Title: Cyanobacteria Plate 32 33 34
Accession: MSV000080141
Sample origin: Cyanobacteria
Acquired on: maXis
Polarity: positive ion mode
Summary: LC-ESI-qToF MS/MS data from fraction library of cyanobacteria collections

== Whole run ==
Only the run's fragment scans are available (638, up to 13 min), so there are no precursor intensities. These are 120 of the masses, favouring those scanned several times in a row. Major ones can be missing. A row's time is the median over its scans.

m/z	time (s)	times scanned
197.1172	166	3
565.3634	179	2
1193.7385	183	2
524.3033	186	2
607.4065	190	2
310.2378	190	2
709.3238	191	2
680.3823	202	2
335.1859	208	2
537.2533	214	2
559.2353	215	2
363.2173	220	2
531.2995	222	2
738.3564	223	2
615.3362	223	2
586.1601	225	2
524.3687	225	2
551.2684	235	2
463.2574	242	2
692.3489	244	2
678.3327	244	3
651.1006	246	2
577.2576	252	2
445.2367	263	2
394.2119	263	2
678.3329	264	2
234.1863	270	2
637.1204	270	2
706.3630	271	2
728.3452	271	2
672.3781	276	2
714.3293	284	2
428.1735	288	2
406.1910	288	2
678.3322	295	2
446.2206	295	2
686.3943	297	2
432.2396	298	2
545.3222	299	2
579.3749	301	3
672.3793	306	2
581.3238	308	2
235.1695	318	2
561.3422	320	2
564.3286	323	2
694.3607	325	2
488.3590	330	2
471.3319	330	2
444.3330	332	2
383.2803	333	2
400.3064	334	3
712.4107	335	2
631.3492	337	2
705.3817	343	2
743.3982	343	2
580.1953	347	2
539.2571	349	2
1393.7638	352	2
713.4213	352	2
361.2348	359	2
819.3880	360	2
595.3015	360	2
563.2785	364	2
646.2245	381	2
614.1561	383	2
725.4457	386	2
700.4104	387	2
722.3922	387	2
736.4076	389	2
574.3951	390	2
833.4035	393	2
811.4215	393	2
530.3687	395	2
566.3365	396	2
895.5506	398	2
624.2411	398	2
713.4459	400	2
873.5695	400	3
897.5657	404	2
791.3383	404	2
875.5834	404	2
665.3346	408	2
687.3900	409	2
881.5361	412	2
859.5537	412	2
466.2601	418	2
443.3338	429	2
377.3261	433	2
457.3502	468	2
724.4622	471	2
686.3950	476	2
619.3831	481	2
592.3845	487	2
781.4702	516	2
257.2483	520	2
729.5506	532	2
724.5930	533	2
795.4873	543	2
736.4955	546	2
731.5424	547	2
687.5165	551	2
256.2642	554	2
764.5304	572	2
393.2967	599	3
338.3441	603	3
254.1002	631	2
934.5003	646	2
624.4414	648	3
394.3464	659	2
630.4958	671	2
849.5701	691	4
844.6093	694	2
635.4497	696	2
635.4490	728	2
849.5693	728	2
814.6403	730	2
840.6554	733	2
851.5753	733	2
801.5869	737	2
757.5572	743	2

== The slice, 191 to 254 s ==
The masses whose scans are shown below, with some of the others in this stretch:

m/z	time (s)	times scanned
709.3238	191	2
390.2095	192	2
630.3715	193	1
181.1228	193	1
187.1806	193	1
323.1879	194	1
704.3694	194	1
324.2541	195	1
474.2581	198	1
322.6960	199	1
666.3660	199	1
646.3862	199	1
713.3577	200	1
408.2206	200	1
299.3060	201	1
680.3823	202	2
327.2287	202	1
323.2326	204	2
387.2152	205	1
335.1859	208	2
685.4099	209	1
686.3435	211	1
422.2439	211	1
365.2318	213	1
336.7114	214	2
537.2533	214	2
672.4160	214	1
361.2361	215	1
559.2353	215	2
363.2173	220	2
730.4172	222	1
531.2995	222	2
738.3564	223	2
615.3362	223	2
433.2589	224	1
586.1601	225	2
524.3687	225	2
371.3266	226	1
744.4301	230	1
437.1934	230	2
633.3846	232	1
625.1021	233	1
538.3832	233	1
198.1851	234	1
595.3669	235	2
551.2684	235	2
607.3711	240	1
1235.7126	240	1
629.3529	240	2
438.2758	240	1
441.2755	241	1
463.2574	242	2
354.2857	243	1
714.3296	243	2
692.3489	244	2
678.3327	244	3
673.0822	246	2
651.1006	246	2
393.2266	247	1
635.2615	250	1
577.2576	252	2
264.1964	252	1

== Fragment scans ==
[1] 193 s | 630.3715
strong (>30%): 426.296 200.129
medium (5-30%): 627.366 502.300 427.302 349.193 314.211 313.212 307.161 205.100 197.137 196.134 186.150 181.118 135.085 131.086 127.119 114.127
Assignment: Low-mass fragments fit 131.086 C10H11+, 114.127 C7H16N+. No formula scored well. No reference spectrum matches.

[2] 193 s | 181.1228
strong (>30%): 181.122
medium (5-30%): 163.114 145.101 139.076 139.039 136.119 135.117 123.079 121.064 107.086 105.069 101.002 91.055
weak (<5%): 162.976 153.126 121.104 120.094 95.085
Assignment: The ion is C11H17O2+. A better scan would help confirm this.

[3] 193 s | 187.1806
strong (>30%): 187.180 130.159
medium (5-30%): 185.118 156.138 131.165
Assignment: C10H23N2O+; most likely C10H22N2O as [M+H]+. No structure assigned. Estimated probability 0.97. Class: Organic carbonic acids and derivatives.
Possible structures for C10H22N2O [M+H]+ (probability): 1,1-dibutyl-3-methylurea, CCCCN(CCCC)C(=O)NC 0.14; none of these 0.86
Peak assignments: 130.159: C8H20N+; 156.138: C9H18NO+; 187.180: C10H23N2O+ (precursor)

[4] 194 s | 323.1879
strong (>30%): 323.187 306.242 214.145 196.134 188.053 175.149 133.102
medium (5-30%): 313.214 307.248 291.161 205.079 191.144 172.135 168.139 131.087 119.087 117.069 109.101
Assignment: Losses from the precursor: CH4O to 291.161, C5H8O4 to 191.144. Low-mass fragments fit 168.139 C10H18NO+, 133.102 C10H13+, 117.069 C9H9+, 109.101 C8H13+. No formula scored well. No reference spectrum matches.

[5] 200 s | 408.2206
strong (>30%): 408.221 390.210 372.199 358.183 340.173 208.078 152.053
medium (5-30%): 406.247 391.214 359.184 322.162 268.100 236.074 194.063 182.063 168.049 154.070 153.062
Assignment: The ion is C22H34NO4S+. Estimated probability 0.91.
Peak assignments: 152.053: C8H10NS+; 182.063: C9H12NOS+; 194.063: C10H12NOS+; 208.078: C11H14NOS+; 236.074: C12H14NO2S+; 268.100: C13H18NO3S+; 322.162: C21H24NS+; 340.173: C21H26NOS+; 358.183: C21H28NO2S+; 372.199: C22H30NO2S+; 390.210: C22H32NO3S+; 408.221: C22H34NO4S+ (precursor)

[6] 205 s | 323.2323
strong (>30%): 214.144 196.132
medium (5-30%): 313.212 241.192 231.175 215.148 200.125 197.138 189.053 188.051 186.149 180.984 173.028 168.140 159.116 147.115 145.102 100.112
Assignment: Low-mass fragments fit 159.116 C12H15+, 100.112 C6H14N+. No formula scored well. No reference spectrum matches.

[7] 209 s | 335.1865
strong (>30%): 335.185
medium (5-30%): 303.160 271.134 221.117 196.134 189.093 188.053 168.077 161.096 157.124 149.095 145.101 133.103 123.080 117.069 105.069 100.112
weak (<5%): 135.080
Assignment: Tentative composition C19H27O5+.

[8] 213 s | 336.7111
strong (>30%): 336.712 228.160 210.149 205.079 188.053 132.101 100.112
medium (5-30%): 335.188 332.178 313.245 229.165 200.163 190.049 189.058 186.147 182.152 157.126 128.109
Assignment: Low-mass fragments fit 100.112 C6H14N+. No formula scored well. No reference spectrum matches.

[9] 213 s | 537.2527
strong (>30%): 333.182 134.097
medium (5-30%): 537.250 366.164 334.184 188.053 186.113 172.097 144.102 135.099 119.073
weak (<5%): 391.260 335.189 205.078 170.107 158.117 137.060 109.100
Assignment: C29H37N4O4S+; most likely C29H36N4O4S as [M+H]+. No structure assigned. Estimated probability 0.89. Class: Carboxylic acids and derivatives.
Possible structures for C29H36N4O4S [M+H]+ (probability): CC(O)C(=O)NC(C(=O)N(C)C(Cc1ccccc1)C(=O)NC(Cc1ccccc1)c1nccs1)C(C)C (in silico) 0.08; COCC(=O)NC(C(=O)N(C)C(Cc1ccccc1)C(=O)NC(Cc1ccccc1)c1nccs1)C(C)C (in silico) 0.04; none of these 0.88
Peak assignments: 134.097: C9H12N+; 144.102: C7H14NO2+; 172.097: C8H14NO3+; 186.113: C9H16NO3+; 188.053: C11H10NS+; 333.182: C18H25N2O4+; 366.164: C21H24N3OS+; 537.250: C29H37N4O4S+ (precursor)

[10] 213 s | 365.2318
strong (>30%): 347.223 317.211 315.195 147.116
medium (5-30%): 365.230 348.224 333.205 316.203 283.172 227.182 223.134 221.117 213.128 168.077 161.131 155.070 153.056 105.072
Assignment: Tentative composition C21H33O5+. Estimated probability 0.85.
Peak assignments: 147.116: C11H15+; 155.070: C8H11O3+; 161.131: C12H17+; 168.077: C9H12O3+•; 221.117: C13H17O3+; 223.134: C13H19O3+; 315.195: C20H27O3+; 316.203: C20H28O3+•; 317.211: C20H29O3+; 333.205: C20H29O4+; 347.223: C21H31O4+; 365.230: C21H33O5+ (precursor)

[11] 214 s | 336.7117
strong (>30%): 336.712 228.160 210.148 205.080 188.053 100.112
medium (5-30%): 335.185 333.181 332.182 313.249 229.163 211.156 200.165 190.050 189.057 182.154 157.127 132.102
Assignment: Low-mass fragments fit 132.102 C6H14NO2+, 100.112 C6H14N+. No formula scored well. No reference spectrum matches.

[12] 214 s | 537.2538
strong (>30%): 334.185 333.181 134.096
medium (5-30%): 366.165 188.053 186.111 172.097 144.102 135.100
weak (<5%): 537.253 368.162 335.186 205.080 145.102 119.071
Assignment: C29H37N4O4S+; most likely C29H36N4O4S as [M+H]+. No structure assigned. Estimated probability 0.90. Class: Carboxylic acids and derivatives.
Possible structures for C29H36N4O4S [M+H]+ (probability): CC(O)C(=O)NC(C(=O)N(C)C(Cc1ccccc1)C(=O)NC(Cc1ccccc1)c1nccs1)C(C)C (in silico) 0.08; COCC(=O)NC(C(=O)N(C)C(Cc1ccccc1)C(=O)NC(Cc1ccccc1)c1nccs1)C(C)C (in silico) 0.04; none of these 0.88
Peak assignments: 134.096: C9H12N+; 144.102: C7H14NO2+; 172.097: C8H14NO3+; 186.111: C9H16NO3+; 188.053: C11H10NS+; 205.080: C11H13N2S+; 333.181: C18H25N2O4+; 537.253: C29H37N4O4S+ (precursor)

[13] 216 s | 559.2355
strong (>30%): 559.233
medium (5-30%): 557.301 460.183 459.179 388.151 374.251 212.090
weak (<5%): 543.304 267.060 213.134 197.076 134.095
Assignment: Elutes with scan 9, and together they fit one molecule, C29H36N4O4S, as [M+H]+ there and [M+Na]+ here. That would make the ion C29H36N4NaO4S+.
Peak assignments: 134.095: C7H13NNa+; 213.134: C9H17N4O2+; 267.060: C12H10N3NaO3+•; 388.151: C22H23NNaO4+; 559.233: C29H36N4NaO4S+ (precursor)

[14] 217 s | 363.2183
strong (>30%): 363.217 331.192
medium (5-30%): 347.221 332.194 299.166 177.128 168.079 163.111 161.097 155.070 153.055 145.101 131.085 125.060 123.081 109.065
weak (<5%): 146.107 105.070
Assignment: C21H31O5+; most likely C21H30O5 as [M+H]+. No structure assigned. Estimated probability 0.85.
Peak assignments: 105.070: C8H9+; 109.065: C7H9O+; 123.081: C8H11O+; 125.060: C7H9O2+; 131.085: C10H11+; 145.101: C11H13+; 153.055: C8H9O3+; 155.070: C8H11O3+; 161.097: C11H13O+; 163.111: C11H15O+; 168.079: C9H12O3+•; 177.128: C12H17O+; 331.192: C20H27O4+; 363.217: C21H31O5+ (precursor)

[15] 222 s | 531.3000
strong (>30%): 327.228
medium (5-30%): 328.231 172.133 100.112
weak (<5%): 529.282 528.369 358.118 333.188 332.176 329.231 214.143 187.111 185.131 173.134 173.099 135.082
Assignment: Tentative composition C28H43N4O4S+. Estimated probability 0.61.
Peak assignments: 100.112: C6H14N+; 172.133: C9H18NO2+; 327.228: C17H31N2O4+

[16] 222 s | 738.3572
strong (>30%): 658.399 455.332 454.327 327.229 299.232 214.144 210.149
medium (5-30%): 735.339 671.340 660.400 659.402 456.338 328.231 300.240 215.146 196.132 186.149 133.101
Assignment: Losses from the precursor: SO3 to 658.399. Low-mass fragments fit 133.101 C10H13+. No formula scored well. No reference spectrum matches.

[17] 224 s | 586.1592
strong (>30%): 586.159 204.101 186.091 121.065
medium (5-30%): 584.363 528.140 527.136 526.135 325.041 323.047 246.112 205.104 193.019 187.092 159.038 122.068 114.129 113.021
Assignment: Losses from the precursor: C2H4O2 to 526.135. No formula scored well. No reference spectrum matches.

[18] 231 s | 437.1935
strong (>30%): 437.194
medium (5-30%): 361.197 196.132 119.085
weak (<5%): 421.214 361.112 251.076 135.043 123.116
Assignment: Tentative composition C24H30NaO6+. A better scan would help confirm this.

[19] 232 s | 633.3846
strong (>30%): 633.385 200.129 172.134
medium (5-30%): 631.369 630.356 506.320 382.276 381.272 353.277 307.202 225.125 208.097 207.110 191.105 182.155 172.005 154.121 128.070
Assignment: Low-mass fragments fit 172.134 C9H18NO2+. No formula scored well. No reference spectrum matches.

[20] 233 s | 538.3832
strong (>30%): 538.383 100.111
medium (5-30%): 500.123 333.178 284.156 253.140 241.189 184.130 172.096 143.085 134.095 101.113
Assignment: Low-mass fragments fit 143.085 C11H11+, 100.111 C6H14N+. No formula scored well. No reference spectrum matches.

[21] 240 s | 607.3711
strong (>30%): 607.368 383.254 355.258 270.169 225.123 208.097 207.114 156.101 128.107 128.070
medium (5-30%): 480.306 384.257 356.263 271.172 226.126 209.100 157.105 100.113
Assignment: C31H51N4O8+; most likely C31H50N4O8 as [M+H]+. No structure assigned. Estimated probability 0.91. Class: Peptidomimetics.
Peak assignments: 128.070: C6H10NO2+; 128.107: C7H14NO+; 156.101: C8H14NO2+; 208.097: C11H14NO3+; 225.123: C11H17N2O3+; 270.169: C14H24NO4+; 355.258: C19H35N2O4+; 383.254: C20H35N2O5+; 480.306: C25H42N3O6+; 607.368: C31H51N4O8+ (precursor)

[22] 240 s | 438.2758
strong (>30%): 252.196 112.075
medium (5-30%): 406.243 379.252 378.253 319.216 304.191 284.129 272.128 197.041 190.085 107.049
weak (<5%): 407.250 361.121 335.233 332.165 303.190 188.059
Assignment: Tentative composition C26H36N3O3+. Estimated probability 0.74.
Peak assignments: 107.049: C7H7O+; 112.075: C6H10NO+; 190.085: C11H12NO2+; 252.196: C15H26NO2+; 272.128: C16H18NO3+; 284.129: C17H18NO3+; 304.191: C18H26NO3+; 319.216: C22H27N2+; 335.233: C19H31N2O3+; 378.253: C24H32N3O+

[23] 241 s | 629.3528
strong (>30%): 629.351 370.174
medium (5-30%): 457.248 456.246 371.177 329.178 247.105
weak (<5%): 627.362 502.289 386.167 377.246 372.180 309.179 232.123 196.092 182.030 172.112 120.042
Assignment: Appears at about the same time as scan 21, and the two masses fit one molecule, C31H50N4O8, as [M+H]+ there and [M+Na]+ here. That would make the ion C31H50N4NaO8+.
Peak assignments: 120.042: C5H7NNaO+; 172.112: C12H14N+; 182.030: C4H8NO7+; 196.092: C5H14N3O5+; 386.167: C18H25N3NaO5+; 629.351: C31H50N4NaO8+ (precursor)

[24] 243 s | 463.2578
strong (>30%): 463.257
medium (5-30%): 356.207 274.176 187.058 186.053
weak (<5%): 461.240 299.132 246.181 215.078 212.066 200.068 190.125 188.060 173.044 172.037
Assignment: Tentative composition C26H36N2NaO4+. Estimated probability 0.78.
Peak assignments: 172.037: C8H7NNaO2+; 173.044: C8H8NNaO2+•; 186.053: C9H9NNaO2+; 200.068: C10H11NNaO2+; 215.078: C10H12N2NaO2+; 246.181: C14H25NNaO+; 274.176: C15H25NNaO2+; 463.257: C26H36N2NaO4+ (precursor)

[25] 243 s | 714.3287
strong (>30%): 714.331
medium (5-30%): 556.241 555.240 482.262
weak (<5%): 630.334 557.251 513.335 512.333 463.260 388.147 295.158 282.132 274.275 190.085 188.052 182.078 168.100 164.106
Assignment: C37H49N5NaO6S+; most likely C37H49N5O6S as [M+Na]+. No structure assigned. Estimated probability 0.74.
Peak assignments: 164.106: C10H14NO+; 168.100: C7H15NNaO2+; 190.085: C9H13NNaO2+; 274.275: C16H36NO2+; 714.331: C37H49N5NaO6S+ (precursor)

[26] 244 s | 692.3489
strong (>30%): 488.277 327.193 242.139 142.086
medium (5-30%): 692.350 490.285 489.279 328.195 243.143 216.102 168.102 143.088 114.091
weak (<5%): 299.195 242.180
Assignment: Comes out with scan 25, and the two masses fit one molecule, C37H49N5O6S, as [M+Na]+ there and [M+H]+ here. That would make the ion C37H50N5O6S+.
Peak assignments: 114.091: C6H12NO+; 142.086: C7H12NO2+; 168.102: C9H14NO2+; 216.102: C13H14NO2+; 692.350: C37H50N5O6S+ (precursor)

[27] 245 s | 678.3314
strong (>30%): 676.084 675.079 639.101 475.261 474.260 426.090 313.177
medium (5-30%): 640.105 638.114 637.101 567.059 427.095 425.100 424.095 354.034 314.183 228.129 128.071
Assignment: No formula scored well. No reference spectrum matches.

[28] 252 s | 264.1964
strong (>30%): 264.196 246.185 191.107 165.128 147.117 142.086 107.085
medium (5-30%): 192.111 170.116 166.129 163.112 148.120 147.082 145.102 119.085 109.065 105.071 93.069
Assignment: The ion is C16H26NO2+. Estimated probability 1.00.
Peak assignments: 93.069: C7H9+; 107.085: C8H11+; 109.065: C7H9O+; 119.085: C9H11+; 142.086: C7H12NO2+; 145.102: C11H13+; 147.117: C11H15+; 163.112: C11H15O+; 165.128: C11H17O+; 191.107: C12H15O2+; 246.185: C16H24NO+; 264.196: C16H26NO2+ (precursor)

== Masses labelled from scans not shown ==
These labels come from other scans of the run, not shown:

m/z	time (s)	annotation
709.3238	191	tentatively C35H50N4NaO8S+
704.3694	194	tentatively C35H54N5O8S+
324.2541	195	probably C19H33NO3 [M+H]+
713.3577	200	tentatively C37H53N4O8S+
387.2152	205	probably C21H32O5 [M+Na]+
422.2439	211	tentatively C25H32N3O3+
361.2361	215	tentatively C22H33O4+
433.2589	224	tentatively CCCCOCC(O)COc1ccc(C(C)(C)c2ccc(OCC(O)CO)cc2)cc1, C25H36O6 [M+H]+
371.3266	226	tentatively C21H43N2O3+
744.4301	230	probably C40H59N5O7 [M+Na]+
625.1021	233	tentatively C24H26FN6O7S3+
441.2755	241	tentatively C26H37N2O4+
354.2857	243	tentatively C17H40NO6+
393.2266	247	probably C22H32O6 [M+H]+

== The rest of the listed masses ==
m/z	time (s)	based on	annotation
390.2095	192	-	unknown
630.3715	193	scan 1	unknown
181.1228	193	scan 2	probably C11H17O2+
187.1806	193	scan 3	probably C10H22N2O [M+H]+
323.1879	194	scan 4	unknown
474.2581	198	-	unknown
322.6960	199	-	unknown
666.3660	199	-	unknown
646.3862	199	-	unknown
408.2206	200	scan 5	C22H34NO4S+
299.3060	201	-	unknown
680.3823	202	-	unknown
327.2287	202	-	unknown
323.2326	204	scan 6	unknown
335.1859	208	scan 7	tentatively C19H27O5+
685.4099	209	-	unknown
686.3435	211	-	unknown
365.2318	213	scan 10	tentatively C21H33O5+
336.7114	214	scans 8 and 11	unknown
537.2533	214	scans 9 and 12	probably C29H36N4O4S [M+H]+
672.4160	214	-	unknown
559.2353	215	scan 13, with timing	probably [M+Na]+ of the molecule that gives 537.2533 (C29H36N4O4S)
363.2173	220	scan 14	probably C21H30O5 [M+H]+
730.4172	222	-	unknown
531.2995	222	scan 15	tentatively C28H43N4O4S+
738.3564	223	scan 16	unknown
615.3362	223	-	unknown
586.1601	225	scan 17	unknown
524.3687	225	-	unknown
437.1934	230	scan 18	tentatively C24H30NaO6+
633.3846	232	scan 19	unknown
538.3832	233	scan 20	unknown
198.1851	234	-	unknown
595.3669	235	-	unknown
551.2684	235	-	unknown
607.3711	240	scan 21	probably C31H50N4O8 [M+H]+
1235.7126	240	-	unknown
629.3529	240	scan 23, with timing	probably [M+Na]+ of the molecule that gives 607.3711 (C31H50N4O8)
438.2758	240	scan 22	tentatively C26H36N3O3+
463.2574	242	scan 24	tentatively C26H36N2NaO4+
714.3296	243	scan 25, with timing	probably [M+Na]+ of the molecule that gives 692.3489 (C37H49N5O6S)
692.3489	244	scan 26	probably C37H49N5O6S [M+H]+
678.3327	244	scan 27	unknown
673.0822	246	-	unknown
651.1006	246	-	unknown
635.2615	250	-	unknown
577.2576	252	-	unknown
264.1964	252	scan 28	C16H26NO2+

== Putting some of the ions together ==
- At 214 s, 2 masses probably come from one molecule, C29H36N4O4S: 537.2533 [M+H]+ and 559.2353 [M+Na]+.
- At 240 s, 2 masses probably come from one molecule, C31H50N4O8: 607.3711 [M+H]+ and 629.3529 [M+Na]+.
- At 244 s, 2 masses probably come from one molecule, C37H49N5O6S: 692.3489 [M+H]+ and 714.3296 [M+Na]+.